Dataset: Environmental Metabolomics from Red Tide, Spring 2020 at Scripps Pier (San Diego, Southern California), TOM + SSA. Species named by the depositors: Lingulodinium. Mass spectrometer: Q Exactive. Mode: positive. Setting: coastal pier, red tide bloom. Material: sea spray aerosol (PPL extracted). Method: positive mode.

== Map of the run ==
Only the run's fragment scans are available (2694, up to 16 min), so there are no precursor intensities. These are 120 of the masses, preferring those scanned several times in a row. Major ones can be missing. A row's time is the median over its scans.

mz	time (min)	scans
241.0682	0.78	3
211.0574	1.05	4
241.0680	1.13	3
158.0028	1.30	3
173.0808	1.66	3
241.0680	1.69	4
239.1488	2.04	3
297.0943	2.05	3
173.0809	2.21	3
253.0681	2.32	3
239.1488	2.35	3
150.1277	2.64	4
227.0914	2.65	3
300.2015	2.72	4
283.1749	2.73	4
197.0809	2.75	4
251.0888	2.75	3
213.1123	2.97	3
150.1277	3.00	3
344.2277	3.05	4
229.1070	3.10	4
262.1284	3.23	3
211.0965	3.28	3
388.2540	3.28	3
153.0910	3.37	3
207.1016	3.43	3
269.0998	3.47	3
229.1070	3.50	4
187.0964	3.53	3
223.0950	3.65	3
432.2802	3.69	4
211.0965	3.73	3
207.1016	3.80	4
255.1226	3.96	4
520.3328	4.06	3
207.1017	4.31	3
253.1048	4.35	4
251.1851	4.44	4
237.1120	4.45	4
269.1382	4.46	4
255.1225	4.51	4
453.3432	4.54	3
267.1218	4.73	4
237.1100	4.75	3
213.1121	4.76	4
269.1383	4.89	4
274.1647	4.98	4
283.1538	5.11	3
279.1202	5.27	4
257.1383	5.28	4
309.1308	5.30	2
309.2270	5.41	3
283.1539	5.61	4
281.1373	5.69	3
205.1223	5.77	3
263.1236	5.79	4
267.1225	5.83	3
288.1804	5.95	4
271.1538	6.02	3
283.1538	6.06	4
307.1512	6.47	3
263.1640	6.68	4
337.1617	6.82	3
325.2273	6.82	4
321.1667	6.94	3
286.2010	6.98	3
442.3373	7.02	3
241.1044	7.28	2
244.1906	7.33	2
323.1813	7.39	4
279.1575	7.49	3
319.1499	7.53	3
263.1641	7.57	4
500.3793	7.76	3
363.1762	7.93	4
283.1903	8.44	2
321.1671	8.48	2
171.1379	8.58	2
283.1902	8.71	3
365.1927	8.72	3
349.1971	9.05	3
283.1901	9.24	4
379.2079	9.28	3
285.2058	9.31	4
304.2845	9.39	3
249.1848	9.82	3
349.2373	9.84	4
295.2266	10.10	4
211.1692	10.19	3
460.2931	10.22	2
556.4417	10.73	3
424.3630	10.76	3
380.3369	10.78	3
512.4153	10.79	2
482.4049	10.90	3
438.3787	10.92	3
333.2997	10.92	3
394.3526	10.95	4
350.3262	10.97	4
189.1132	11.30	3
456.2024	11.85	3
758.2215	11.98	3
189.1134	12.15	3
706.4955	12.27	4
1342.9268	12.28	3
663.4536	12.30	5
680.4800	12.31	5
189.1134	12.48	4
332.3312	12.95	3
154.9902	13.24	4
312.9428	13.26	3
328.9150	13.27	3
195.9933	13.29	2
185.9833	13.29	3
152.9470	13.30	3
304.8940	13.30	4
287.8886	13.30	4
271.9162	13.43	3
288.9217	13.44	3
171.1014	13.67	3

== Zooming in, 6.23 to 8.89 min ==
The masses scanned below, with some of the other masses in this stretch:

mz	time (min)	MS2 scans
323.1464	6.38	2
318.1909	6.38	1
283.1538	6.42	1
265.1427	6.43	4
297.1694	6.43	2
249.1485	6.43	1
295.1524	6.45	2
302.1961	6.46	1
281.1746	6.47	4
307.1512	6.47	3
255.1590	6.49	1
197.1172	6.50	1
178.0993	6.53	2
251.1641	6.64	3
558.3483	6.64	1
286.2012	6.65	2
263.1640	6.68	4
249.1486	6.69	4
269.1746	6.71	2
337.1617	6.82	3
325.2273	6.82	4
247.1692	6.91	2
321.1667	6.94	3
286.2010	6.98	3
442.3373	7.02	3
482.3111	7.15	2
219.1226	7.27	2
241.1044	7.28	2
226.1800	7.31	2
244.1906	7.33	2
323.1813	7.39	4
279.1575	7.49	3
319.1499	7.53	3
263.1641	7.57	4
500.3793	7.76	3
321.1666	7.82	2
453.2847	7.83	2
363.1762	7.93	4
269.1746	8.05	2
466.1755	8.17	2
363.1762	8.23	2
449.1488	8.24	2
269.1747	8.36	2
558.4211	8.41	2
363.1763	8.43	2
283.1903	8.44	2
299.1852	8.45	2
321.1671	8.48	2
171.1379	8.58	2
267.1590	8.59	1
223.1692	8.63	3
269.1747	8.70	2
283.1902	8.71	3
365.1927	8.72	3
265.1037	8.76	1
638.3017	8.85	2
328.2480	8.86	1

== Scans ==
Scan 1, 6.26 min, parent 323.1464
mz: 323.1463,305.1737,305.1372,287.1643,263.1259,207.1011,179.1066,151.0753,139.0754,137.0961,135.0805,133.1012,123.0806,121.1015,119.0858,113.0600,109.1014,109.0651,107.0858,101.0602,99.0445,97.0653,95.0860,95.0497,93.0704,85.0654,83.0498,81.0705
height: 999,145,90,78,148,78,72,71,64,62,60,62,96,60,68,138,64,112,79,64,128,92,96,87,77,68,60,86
Likely formula C15H24O6 ([M+Na]+, ion C15H24NaO6+).
Peak formulas, by exact mass: 81.0705 = C6H9+ | 83.0498 = C5H7O+ | 85.0654 = C5H9O+ | 93.0704 = C7H9+ | 95.0497 = C6H7O+ | 95.0860 = C7H11+ | 97.0653 = C6H9O+ | 99.0445 = C5H7O2+ | 101.0602 = C5H9O2+ | 107.0858 = C8H11+ | 109.0651 = C7H9O+ | 109.1014 = C8H13+ | 113.0600 = C6H9O2+ | 119.0858 = C9H11+ | 139.0754 = C8H11O2+ | 151.0753 = C9H11O2+ | 179.1066 = C11H15O2+ | 207.1011 = C12H15O3+ | 263.1259 = C13H20NaO4+ loss of C2H4O2 | 305.1372 = C15H22NaO5+ loss of H2O | 323.1463 = precursor

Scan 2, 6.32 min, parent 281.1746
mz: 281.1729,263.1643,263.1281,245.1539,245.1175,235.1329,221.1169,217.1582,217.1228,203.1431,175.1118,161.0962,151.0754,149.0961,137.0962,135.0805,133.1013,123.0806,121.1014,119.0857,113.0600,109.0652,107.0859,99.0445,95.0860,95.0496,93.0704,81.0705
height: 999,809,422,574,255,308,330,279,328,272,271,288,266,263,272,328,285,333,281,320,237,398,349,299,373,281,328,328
Losses from the precursor: H2O to 263.1643, 2 H2O to 245.1539, C2H6O to 235.1329, CH2O2 + H2O to 217.1582. Small ions: 119.0857 C9H11+, 113.0600 C6H9O2+, 109.0652 C7H9O+, 107.0859 C8H11+, 99.0445 C5H7O2+, 95.0860 C7H11+, 95.0496 C6H7O+, 93.0704 C7H9+, 81.0705 C6H9+.

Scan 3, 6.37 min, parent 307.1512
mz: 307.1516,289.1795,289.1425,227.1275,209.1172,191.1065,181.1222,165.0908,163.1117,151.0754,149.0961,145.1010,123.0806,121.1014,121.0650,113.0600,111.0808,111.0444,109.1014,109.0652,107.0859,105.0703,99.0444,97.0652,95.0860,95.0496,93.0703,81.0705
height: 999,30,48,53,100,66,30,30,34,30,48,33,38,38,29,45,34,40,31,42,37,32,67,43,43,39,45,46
Likely formula C15H24O5 ([M+Na]+, ion C15H24NaO5+).
Peak formulas, by exact mass: 81.0705 = C6H9+ | 93.0703 = C7H9+ | 95.0496 = C6H7O+ | 95.0860 = C7H11+ | 97.0652 = C6H9O+ | 99.0444 = C5H7O2+ | 105.0703 = C8H9+ | 107.0859 = C8H11+ | 109.0652 = C7H9O+ | 109.1014 = C8H13+ | 111.0444 = C6H7O2+ | 111.0808 = C7H11O+ | 113.0600 = C6H9O2+ | 121.0650 = C8H9O+ | 145.1010 = C11H13+ | 151.0754 = C9H11O2+ | 163.1117 = C11H15O+ | 165.0908 = C10H13O2+ | 181.1222 = C11H17O2+ | 191.1065 = C12H15O2+ | 209.1172 = C12H17O3+ loss of C3H7NaO2 | 227.1275 = C12H19O4+ loss of C3H5NaO | 289.1425 = C15H22NaO4+ loss of H2O | 307.1516 = precursor

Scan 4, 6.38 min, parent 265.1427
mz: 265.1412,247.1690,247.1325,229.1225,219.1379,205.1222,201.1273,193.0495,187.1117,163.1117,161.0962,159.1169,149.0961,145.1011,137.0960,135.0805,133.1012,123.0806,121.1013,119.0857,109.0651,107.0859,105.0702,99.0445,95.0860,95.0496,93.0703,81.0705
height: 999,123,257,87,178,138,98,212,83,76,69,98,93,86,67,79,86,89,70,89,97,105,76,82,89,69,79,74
Losses from the precursor: H2O to 247.1325, CH2O2 to 219.1379, C2H4O2 to 205.1222, CH2O2 + H2O to 201.1273. Formula candidates: C15H21O4+, score 0.89. If C15H21O4+: peaks explained: 247.1325 C15H19O3+, 229.1225 C15H17O2+, 219.1379 C14H19O2+, 205.1222 C13H17O2+, 201.1273 C14H17O+, 193.0495 C10H9O4+, 187.1117 C13H15O+, 163.1117 C11H15O+, 161.0962 C11H13O+, 159.1169 C12H15+, 145.1011 C11H13+, 119.0857 C9H11+, 109.0651 C7H9O+, 107.0859 C8H11+, 105.0702 C8H9+, 99.0445 C5H7O2+, 95.0860 C7H11+, 95.0496 C6H7O+, 93.0703 C7H9+, 81.0705 C6H9+. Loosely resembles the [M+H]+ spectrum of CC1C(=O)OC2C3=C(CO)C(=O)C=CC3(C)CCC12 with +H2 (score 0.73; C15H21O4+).

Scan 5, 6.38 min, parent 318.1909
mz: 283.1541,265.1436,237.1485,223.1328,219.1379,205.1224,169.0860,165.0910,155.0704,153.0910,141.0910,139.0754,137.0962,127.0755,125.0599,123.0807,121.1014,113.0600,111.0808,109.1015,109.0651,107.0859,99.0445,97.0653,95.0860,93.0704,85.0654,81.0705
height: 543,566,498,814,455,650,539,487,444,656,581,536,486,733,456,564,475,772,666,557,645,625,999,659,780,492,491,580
Comes out with scan 1, and together they fit one molecule, C15H24O6, as [M+Na]+ there and [M+NH4]+ here. So this ion is probably C15H28NO6+.
Peak formulas, by exact mass: 81.0705 = C6H9+ | 85.0654 = C5H9O+ | 93.0704 = C7H9+ | 95.0860 = C7H11+ | 97.0653 = C6H9O+ | 99.0445 = C5H7O2+ | 107.0859 = C8H11+ | 109.0651 = C7H9O+ | 109.1015 = C8H13+ | 111.0808 = C7H11O+ | 113.0600 = C6H9O2+ | 125.0599 = C7H9O2+ | 127.0755 = C7H11O2+ | 139.0754 = C8H11O2+ | 141.0910 = C8H13O2+ | 153.0910 = C9H13O2+ | 155.0704 = C8H11O3+ | 165.0910 = C10H13O2+ | 169.0860 = C9H13O3+ | 205.1224 = C13H17O2+ | 219.1379 = C14H19O2+ | 223.1328 = C13H19O3+ | 237.1485 = C14H21O3+ | 265.1436 = C15H21O4+ loss of 2 H2O + NH3 | 283.1541 = C15H23O5+ loss of H2O + NH3

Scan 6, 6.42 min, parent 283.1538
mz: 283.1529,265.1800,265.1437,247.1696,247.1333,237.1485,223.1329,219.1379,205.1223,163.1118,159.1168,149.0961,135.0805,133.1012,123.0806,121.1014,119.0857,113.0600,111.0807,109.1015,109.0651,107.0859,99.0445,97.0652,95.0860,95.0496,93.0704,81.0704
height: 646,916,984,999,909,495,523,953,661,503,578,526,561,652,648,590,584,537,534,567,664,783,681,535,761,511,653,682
Likely formula C15H22O5 ([M+H]+, ion C15H23O5+).
Structure candidates for C15H22O5 [M+H]+, most likely first: artemisinin, CC1CCC2C(C)C(=O)OC3OC4(C)CCC1C32OO4, p=0.19 | CC1CCC2C(C)(C=O)OC3OC4(C)CCC1C32OO4, p=0.05 | CC1CCC2CC(=O)OC3(C)OC4(C)CCC1C23OO4, p=0.05 | CC1CCC2C(C)C(=O)OC3OC4CC1C32OC4(C)O, p=0.04 | CC1CCC2C(C)C(=O)OC23C2OOC(C)(CCC13)O2, p=0.03 | other, p=0.64
Peak formulas, by exact mass: 81.0704 = C6H9+ | 93.0704 = C7H9+ | 95.0496 = C6H7O+ | 95.0860 = C7H11+ | 97.0652 = C6H9O+ | 99.0445 = C5H7O2+ | 107.0859 = C8H11+ | 109.0651 = C7H9O+ | 109.1015 = C8H13+ | 111.0807 = C7H11O+ | 113.0600 = C6H9O2+ | 119.0857 = C9H11+ | 159.1168 = C12H15+ | 163.1118 = C11H15O+ | 205.1223 = C13H17O2+ loss of C2H6O3 | 219.1379 = C14H19O2+ loss of CH2O2 + H2O | 223.1329 = C13H19O3+ loss of C2H4O2 | 237.1485 = C14H21O3+ loss of CH2O2 | 247.1333 = C15H19O3+ loss of 2 H2O | 265.1437 = C15H21O4+ loss of H2O | 283.1529 = precursor

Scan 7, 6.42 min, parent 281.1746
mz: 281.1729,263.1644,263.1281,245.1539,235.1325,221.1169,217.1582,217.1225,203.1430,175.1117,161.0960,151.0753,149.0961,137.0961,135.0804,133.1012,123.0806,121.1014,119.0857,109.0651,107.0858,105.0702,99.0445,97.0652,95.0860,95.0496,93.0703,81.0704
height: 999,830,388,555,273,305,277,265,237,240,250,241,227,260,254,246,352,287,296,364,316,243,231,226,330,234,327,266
Losses from the precursor: H2O to 263.1644, 2 H2O to 245.1539, C2H6O to 235.1325, CH2O2 + H2O to 217.1582. Small ions: 161.0960 C11H13O+, 119.0857 C9H11+, 109.0651 C7H9O+, 107.0858 C8H11+, 105.0702 C8H9+, 99.0445 C5H7O2+, 97.0652 C6H9O+, 95.0860 C7H11+, 95.0496 C6H7O+, 93.0703 C7H9+, 81.0704 C6H9+.

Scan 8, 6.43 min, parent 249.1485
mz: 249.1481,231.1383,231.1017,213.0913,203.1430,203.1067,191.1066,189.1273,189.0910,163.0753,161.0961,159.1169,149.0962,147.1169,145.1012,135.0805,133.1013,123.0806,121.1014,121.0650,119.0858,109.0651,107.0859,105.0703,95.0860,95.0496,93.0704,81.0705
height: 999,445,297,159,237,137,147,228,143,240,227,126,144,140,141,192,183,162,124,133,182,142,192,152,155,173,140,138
Likely formula C15H20O3 ([M+H]+, ion C15H21O3+). Class: Prenol lipids.
Peak formulas, by exact mass: 81.0705 = C6H9+ | 93.0704 = C7H9+ | 95.0496 = C6H7O+ | 95.0860 = C7H11+ | 105.0703 = C8H9+ | 107.0859 = C8H11+ | 109.0651 = C7H9O+ | 119.0858 = C9H11+ | 121.0650 = C8H9O+ | 145.1012 = C11H13+ | 147.1169 = C11H15+ | 159.1169 = C12H15+ loss of C3H6O3 | 161.0961 = C11H13O+ loss of C4H8O2 | 163.0753 = C10H11O2+ loss of C5H10O | 189.0910 = C12H13O2+ loss of C3H8O | 189.1273 = C13H17O+ loss of C2H4O2 | 191.1066 = C12H15O2+ loss of C3H6O | 203.1067 = C13H15O2+ loss of C2H6O | 203.1430 = C14H19O+ loss of CH2O2 | 231.1383 = C15H19O2+ loss of H2O | 249.1481 = precursor

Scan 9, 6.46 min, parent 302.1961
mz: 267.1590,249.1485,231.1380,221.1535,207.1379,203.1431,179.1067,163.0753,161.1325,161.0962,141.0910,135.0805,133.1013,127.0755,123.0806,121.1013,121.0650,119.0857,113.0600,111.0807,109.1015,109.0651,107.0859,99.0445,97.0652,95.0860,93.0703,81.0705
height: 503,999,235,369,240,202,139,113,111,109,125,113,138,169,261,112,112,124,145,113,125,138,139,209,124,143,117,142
Elutes with scan 3, and together they fit one molecule, C15H24O5, as [M+Na]+ there and [M+NH4]+ here. The ion is then C15H28NO5+.
Peak formulas, by exact mass: 81.0705 = C6H9+ | 93.0703 = C7H9+ | 95.0860 = C7H11+ | 99.0445 = C5H7O2+ | 107.0859 = C8H11+ | 109.0651 = C7H9O+ | 109.1015 = C8H13+ | 111.0807 = C7H11O+ | 113.0600 = C6H9O2+ | 119.0857 = C9H11+ | 121.0650 = C8H9O+ | 127.0755 = C7H11O2+ | 141.0910 = C8H13O2+ | 161.1325 = C12H17+ | 207.1379 = C13H19O2+ | 221.1535 = C14H21O2+ | 231.1380 = C15H19O2+ | 249.1485 = C15H21O3+ loss of 2 H2O + NH3 | 267.1590 = C15H23O4+ loss of H2O + NH3

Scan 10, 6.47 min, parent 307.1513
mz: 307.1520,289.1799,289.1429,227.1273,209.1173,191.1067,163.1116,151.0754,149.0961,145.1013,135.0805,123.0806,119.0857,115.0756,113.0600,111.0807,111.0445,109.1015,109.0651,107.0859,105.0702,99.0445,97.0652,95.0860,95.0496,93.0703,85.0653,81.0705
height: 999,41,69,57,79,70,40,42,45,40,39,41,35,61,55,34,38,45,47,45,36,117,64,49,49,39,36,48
Likely formula C15H24O5 ([M+Na]+, ion C15H24NaO5+).
Peak formulas, by exact mass: 81.0705 = C6H9+ | 85.0653 = C5H9O+ | 93.0703 = C7H9+ | 95.0496 = C6H7O+ | 95.0860 = C7H11+ | 97.0652 = C6H9O+ | 99.0445 = C5H7O2+ | 105.0702 = C8H9+ | 107.0859 = C8H11+ | 109.0651 = C7H9O+ | 109.1015 = C8H13+ | 111.0445 = C6H7O2+ | 111.0807 = C7H11O+ | 113.0600 = C6H9O2+ | 115.0756 = C6H11O2+ | 119.0857 = C9H11+ | 145.1013 = C11H13+ | 151.0754 = C9H11O2+ | 163.1116 = C11H15O+ | 191.1067 = C12H15O2+ | 209.1173 = C12H17O3+ loss of C3H7NaO2 | 227.1273 = C12H19O4+ loss of C3H5NaO | 307.1520 = precursor

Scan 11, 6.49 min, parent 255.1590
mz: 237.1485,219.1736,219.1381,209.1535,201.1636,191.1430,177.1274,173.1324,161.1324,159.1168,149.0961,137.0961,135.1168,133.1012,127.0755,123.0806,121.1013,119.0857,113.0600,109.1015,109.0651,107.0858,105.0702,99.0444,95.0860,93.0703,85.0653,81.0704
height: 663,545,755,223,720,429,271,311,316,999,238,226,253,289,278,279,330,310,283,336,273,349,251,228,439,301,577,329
Likely formula C14H22O4 ([M+H]+, ion C14H23O4+).
Peak formulas, by exact mass: 81.0704 = C6H9+ | 85.0653 = C5H9O+ | 93.0703 = C7H9+ | 95.0860 = C7H11+ | 99.0444 = C5H7O2+ | 105.0702 = C8H9+ | 107.0858 = C8H11+ | 109.0651 = C7H9O+ | 109.1015 = C8H13+ | 113.0600 = C6H9O2+ | 119.0857 = C9H11+ | 127.0755 = C7H11O2+ | 135.1168 = C10H15+ | 159.1168 = C12H15+ | 161.1324 = C12H17+ loss of C2H6O4 | 173.1324 = C13H17+ | 177.1274 = C12H17O+ loss of C2H6O3 | 191.1430 = C13H19O+ loss of CH2O2 + H2O | 209.1535 = C13H21O2+ loss of CH2O2 | 219.1381 = C14H19O2+ loss of 2 H2O | 237.1485 = C14H21O3+ loss of H2O

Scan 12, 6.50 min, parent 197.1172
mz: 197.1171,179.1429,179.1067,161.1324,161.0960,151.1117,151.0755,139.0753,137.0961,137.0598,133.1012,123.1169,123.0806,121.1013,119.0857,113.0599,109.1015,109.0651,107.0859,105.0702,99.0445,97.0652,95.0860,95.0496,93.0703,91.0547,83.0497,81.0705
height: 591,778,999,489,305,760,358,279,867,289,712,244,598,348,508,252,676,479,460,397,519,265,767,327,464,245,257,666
Likely formula C11H16O3 ([M+H]+, ion C11H17O3+).
Structure candidates for C11H16O3 [M+H]+, most likely first: Loliolide, CC1(C)CC(O)CC2(C)OC(=O)C=C12, p=0.19 | other, p=0.81
Peak formulas, by exact mass: 81.0705 = C6H9+ | 83.0497 = C5H7O+ | 91.0547 = C7H7+ | 93.0703 = C7H9+ | 95.0496 = C6H7O+ | 95.0860 = C7H11+ | 97.0652 = C6H9O+ | 99.0445 = C5H7O2+ loss of C6H10O | 105.0702 = C8H9+ loss of C3H8O3 | 107.0859 = C8H11+ loss of C3H6O3 | 109.0651 = C7H9O+ loss of C4H8O2 | 109.1015 = C8H13+ loss of C3H4O3 | 113.0599 = C6H9O2+ loss of C5H8O | 119.0857 = C9H11+ loss of C2H6O3 | 123.1169 = C9H15+ loss of C2H2O3 | 137.0598 = C8H9O2+ loss of C3H8O | 139.0753 = C8H11O2+ loss of C3H6O | 151.0755 = C9H11O2+ loss of C2H6O | 151.1117 = C10H15O+ loss of CH2O2 | 161.0960 = C11H13O+ loss of 2 H2O | 179.1067 = C11H15O2+ loss of H2O | 197.1171 = precursor

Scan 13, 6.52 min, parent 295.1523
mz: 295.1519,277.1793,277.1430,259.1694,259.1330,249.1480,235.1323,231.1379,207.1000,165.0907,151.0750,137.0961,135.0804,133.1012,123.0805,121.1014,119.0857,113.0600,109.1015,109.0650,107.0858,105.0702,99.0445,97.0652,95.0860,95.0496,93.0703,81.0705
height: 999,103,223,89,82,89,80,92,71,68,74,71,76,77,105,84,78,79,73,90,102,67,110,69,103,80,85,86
Losses from the precursor: H2O to 277.1430, 2 H2O to 259.1330, CH2O2 to 249.1480, CH2O2 + H2O to 231.1379. Small ions: 119.0857 C9H11+, 113.0600 C6H9O2+, 109.1015 C8H13+, 109.0650 C7H9O+, 107.0858 C8H11+, 105.0702 C8H9+, 99.0445 C5H7O2+, 97.0652 C6H9O+, 95.0860 C7H11+, 95.0496 C6H7O+, 93.0703 C7H9+, 81.0705 C6H9+.

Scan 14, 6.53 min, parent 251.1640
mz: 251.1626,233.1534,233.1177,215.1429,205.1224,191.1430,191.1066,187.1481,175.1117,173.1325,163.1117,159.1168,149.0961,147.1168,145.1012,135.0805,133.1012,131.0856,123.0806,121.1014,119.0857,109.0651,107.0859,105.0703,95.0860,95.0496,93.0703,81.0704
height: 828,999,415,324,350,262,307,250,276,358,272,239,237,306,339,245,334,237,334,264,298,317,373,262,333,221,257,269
Losses from the precursor: H2O to 233.1534, 2 H2O to 215.1429, C2H6O to 205.1224, C2H4O2 to 191.1430. Small ions: 173.1325 C13H17+, 163.1117 C11H15O+, 159.1168 C12H15+, 147.1168 C11H15+, 145.1012 C11H13+, 131.0856 C10H11+, 119.0857 C9H11+, 109.0651 C7H9O+, 107.0859 C8H11+, 105.0703 C8H9+, 95.0860 C7H11+, 95.0496 C6H7O+, 93.0703 C7H9+, 81.0704 C6H9+.

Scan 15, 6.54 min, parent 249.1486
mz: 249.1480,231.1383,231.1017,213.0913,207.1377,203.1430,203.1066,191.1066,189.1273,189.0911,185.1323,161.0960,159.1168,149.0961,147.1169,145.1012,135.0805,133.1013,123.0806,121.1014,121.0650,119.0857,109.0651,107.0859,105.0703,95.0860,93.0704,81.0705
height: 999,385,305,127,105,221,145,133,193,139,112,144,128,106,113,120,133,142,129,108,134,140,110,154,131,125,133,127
Likely formula C15H20O3 ([M+H]+, ion C15H21O3+). Class: Prenol lipids.
Peak formulas, by exact mass: 81.0705 = C6H9+ | 93.0704 = C7H9+ | 95.0860 = C7H11+ | 105.0703 = C8H9+ | 107.0859 = C8H11+ | 109.0651 = C7H9O+ | 119.0857 = C9H11+ | 121.0650 = C8H9O+ | 145.1012 = C11H13+ | 147.1169 = C11H15+ | 159.1168 = C12H15+ loss of C3H6O3 | 161.0960 = C11H13O+ loss of C4H8O2 | 185.1323 = C14H17+ loss of CH2O2 + H2O | 189.0911 = C12H13O2+ loss of C3H8O | 189.1273 = C13H17O+ loss of C2H4O2 | 191.1066 = C12H15O2+ loss of C3H6O | 203.1066 = C13H15O2+ loss of C2H6O | 203.1430 = C14H19O+ loss of CH2O2 | 207.1377 = C13H19O2+ loss of C2H2O | 231.1383 = C15H19O2+ loss of H2O | 249.1480 = precursor

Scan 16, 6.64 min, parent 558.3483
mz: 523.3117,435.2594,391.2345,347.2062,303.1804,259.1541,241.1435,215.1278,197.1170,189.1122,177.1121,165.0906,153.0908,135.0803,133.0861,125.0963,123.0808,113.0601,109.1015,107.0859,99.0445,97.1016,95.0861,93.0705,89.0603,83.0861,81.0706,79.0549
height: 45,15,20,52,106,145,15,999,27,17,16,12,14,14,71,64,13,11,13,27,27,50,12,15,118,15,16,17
Likely formula C25H48O12 ([M+NH4]+, ion C25H52NO12+).
Structure candidates for C25H48O12 [M+NH4]+, most likely first: O=C(O)CCCCCCCC(=O)OCCOCCOCCOCCOCCOCCOCCOCCO (in silico), p=0.13 | O=C(CCCCCCCC(=O)OCCOCCOCCOCCO)OCCOCCOCCOCCO (in silico), p=0.09 | other, p=0.78
Peak formulas, by exact mass: 89.0603 = C4H9O2+ | 97.1016 = C7H13+ | 125.0963 = C8H13O+ | 215.1278 = C11H19O4+ | 259.1541 = C13H23O5+ | 303.1804 = C15H27O6+ | 523.3117 = C25H47O11+ loss of H2O + NH3

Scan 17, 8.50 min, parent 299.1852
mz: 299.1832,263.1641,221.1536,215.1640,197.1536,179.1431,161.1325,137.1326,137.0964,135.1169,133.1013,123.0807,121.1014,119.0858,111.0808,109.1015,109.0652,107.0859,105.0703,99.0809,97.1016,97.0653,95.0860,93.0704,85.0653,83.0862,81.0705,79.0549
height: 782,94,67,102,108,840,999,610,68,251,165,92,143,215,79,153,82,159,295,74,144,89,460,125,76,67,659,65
Losses from the precursor: C6H10O5 to 137.1326. Small ions: 161.1325 C12H17+, 137.1326 C10H17+, 135.1169 C10H15+, 119.0858 C9H11+, 111.0808 C7H11O+, 109.1015 C8H13+, 109.0652 C7H9O+, 107.0859 C8H11+, 105.0703 C8H9+, 99.0809 C6H11O+, 97.1016 C7H13+, 97.0653 C6H9O+, 95.0860 C7H11+, 93.0704 C7H9+, 85.0653 C5H9O+.

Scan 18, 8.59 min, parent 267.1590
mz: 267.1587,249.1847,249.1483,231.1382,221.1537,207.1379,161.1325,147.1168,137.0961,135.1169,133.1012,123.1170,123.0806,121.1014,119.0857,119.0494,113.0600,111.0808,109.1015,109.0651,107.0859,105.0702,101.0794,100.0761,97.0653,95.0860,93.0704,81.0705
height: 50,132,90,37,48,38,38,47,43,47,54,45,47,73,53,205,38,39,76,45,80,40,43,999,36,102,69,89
Composition C15H23O4+; not identified further. Much of the strong signal is not assigned to this ion.

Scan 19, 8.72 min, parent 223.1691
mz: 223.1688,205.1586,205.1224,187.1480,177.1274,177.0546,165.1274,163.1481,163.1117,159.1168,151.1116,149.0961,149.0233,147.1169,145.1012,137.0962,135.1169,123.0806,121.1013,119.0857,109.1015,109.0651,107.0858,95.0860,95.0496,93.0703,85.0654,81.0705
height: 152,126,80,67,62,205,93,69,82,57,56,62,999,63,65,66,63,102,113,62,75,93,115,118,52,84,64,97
Composition C14H23O2+; not identified further. Much of the strong signal is not assigned to this ion.

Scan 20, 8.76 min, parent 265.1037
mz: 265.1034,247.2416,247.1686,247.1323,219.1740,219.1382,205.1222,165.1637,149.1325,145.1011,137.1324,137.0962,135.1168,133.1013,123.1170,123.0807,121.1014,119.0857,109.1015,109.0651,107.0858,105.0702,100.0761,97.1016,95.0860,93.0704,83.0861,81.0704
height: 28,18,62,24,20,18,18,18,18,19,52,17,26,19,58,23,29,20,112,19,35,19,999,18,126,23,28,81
Formula candidates: C10H21N2O2S2+, score 0.59. The first would be C10H20N2O2S2 as [M+H]+. If C10H21N2O2S2+: assigned ions: 137.1324 C10H17+, 123.1170 C9H15+, 109.1015 C8H13+, 100.0761 C5H10NO+, 95.0860 C7H11+, 81.0704 C6H9+.

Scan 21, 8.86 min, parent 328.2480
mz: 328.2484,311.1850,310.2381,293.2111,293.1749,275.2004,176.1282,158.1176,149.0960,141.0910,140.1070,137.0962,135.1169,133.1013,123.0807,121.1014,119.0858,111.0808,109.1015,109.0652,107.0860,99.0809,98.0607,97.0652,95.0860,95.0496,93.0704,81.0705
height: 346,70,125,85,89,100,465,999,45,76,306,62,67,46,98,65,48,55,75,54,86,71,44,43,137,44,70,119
[M+H]+ of C18H33NO4; probably CC(C)CC1NC(=O)CCCCCCCC(C)OC(=O)CC1O or a near isomer.
Peak formulas, by exact mass: 81.0705 = C6H9+ | 93.0704 = C7H9+ | 95.0496 = C6H7O+ | 95.0860 = C7H11+ | 97.0652 = C6H9O+ | 98.0607 = C5H8NO+ | 99.0809 = C6H11O+ | 107.0860 = C8H11+ | 109.0652 = C7H9O+ | 109.1015 = C8H13+ | 111.0808 = C7H11O+ | 119.0858 = C9H11+ | 135.1169 = C10H15+ | 140.1070 = C8H14NO+ | 141.0910 = C8H13O2+ | 158.1176 = C8H16NO2+ | 176.1282 = C8H18NO3+ | 275.2004 = C18H27O2+ loss of 2 H2O + NH3 | 293.2111 = C18H29O3+ loss of H2O + NH3 | 310.2381 = C18H32NO3+ loss of H2O | 328.2484 = precursor

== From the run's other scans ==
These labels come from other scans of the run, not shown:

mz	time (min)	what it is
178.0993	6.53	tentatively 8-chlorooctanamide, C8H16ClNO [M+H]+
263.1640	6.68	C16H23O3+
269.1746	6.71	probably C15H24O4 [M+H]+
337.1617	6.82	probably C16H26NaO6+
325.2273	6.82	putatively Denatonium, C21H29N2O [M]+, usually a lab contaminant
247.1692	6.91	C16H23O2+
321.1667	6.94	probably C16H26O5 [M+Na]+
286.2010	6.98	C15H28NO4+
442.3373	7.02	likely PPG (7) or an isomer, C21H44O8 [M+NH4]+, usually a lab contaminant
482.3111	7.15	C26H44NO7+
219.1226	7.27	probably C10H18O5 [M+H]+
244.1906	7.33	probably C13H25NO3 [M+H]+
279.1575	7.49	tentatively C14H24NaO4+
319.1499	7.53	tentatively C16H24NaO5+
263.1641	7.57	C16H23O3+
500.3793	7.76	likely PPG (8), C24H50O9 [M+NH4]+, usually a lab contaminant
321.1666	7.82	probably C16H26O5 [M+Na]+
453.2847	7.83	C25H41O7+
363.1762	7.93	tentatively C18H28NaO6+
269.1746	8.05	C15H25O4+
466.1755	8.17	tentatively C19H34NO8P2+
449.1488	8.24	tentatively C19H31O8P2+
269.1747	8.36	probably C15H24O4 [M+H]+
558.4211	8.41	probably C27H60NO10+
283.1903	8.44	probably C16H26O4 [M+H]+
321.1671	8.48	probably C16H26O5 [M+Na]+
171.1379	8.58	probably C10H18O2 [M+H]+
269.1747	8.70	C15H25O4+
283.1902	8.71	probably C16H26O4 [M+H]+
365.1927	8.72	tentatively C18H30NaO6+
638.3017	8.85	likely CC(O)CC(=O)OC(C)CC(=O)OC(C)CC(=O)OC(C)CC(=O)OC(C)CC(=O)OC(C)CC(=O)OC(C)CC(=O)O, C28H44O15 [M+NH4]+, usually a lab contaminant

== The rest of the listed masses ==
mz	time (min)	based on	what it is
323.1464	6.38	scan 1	probably C15H24O6 [M+Na]+
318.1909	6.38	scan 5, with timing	probably [M+NH4]+ of the molecule that gives 323.1464 (C15H24O6)
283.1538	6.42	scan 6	probably C15H22O5 [M+H]+
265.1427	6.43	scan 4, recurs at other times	no label (perhaps background, or a peak's tail)
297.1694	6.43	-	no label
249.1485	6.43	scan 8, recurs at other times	probably C15H20O3 [M+H]+ (perhaps background, or a peak's tail)
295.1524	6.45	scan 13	no label
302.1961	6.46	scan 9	probably C15H24O5 [M+NH4]+
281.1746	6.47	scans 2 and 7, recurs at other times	no label (perhaps background, or a peak's tail)
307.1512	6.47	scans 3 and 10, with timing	probably [M+Na]+ of the molecule that gives 302.1961 (C15H24O5)
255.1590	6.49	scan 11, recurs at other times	probably C14H22O4 [M+H]+ (perhaps background, or a peak's tail)
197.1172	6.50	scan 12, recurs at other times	probably C11H16O3 [M+H]+ (perhaps background, or a peak's tail)
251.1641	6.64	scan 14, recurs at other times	no label (perhaps background, or a peak's tail)
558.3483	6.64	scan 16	probably C25H48O12 [M+NH4]+
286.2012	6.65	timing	probably [M+NH4]+ of the molecule that gives 269.1746 (C15H24O4)
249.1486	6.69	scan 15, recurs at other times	probably C15H20O3 [M+H]+ (perhaps background, or a peak's tail)
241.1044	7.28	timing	probably [M+Na]+ of the molecule that gives 219.1226 (C10H18O5)
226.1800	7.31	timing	probably [M+H-H2O]+ of the molecule that gives 244.1906 (C13H25NO3)
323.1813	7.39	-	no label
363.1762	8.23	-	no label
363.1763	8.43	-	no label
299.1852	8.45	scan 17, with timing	probably [M+H]+ of the molecule that gives 321.1671 (C16H26O5)
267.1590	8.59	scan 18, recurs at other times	probably C15H23O4+ (the spectrum may be mixed) (perhaps background, or a peak's tail)
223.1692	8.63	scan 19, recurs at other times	probably C14H23O2+ (the spectrum may be mixed) (perhaps background, or a peak's tail)
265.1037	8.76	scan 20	no label
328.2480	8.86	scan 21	likely CC(C)CC1NC(=O)CCCCCCCC(C)OC(=O)CC1O or an isomer, C18H33NO4 [M+H]+

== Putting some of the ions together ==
- At 6.38 min, 2 masses probably come from one molecule, C15H24O6: 323.1464 [M+Na]+ and 318.1909 [M+NH4]+.
- At 6.46 min, 2 masses probably come from one molecule, C15H24O5: 302.1961 [M+NH4]+ and 307.1512 [M+Na]+.
- At 6.71 min, 2 masses probably come from one molecule, C15H24O4: 269.1746 [M+H]+ and 286.2012 [M+NH4]+.
- At 7.27 min, 2 masses probably come from one molecule, C10H18O5: 219.1226 [M+H]+ and 241.1044 [M+Na]+.
- At 7.33 min, 2 masses probably come from one molecule, C13H25NO3: 244.1906 [M+H]+ and 226.1800 [M+H-H2O]+.
- At 8.48 min, 2 masses probably come from one molecule, C16H26O5: 321.1671 [M+Na]+ and 299.1852 [M+H]+.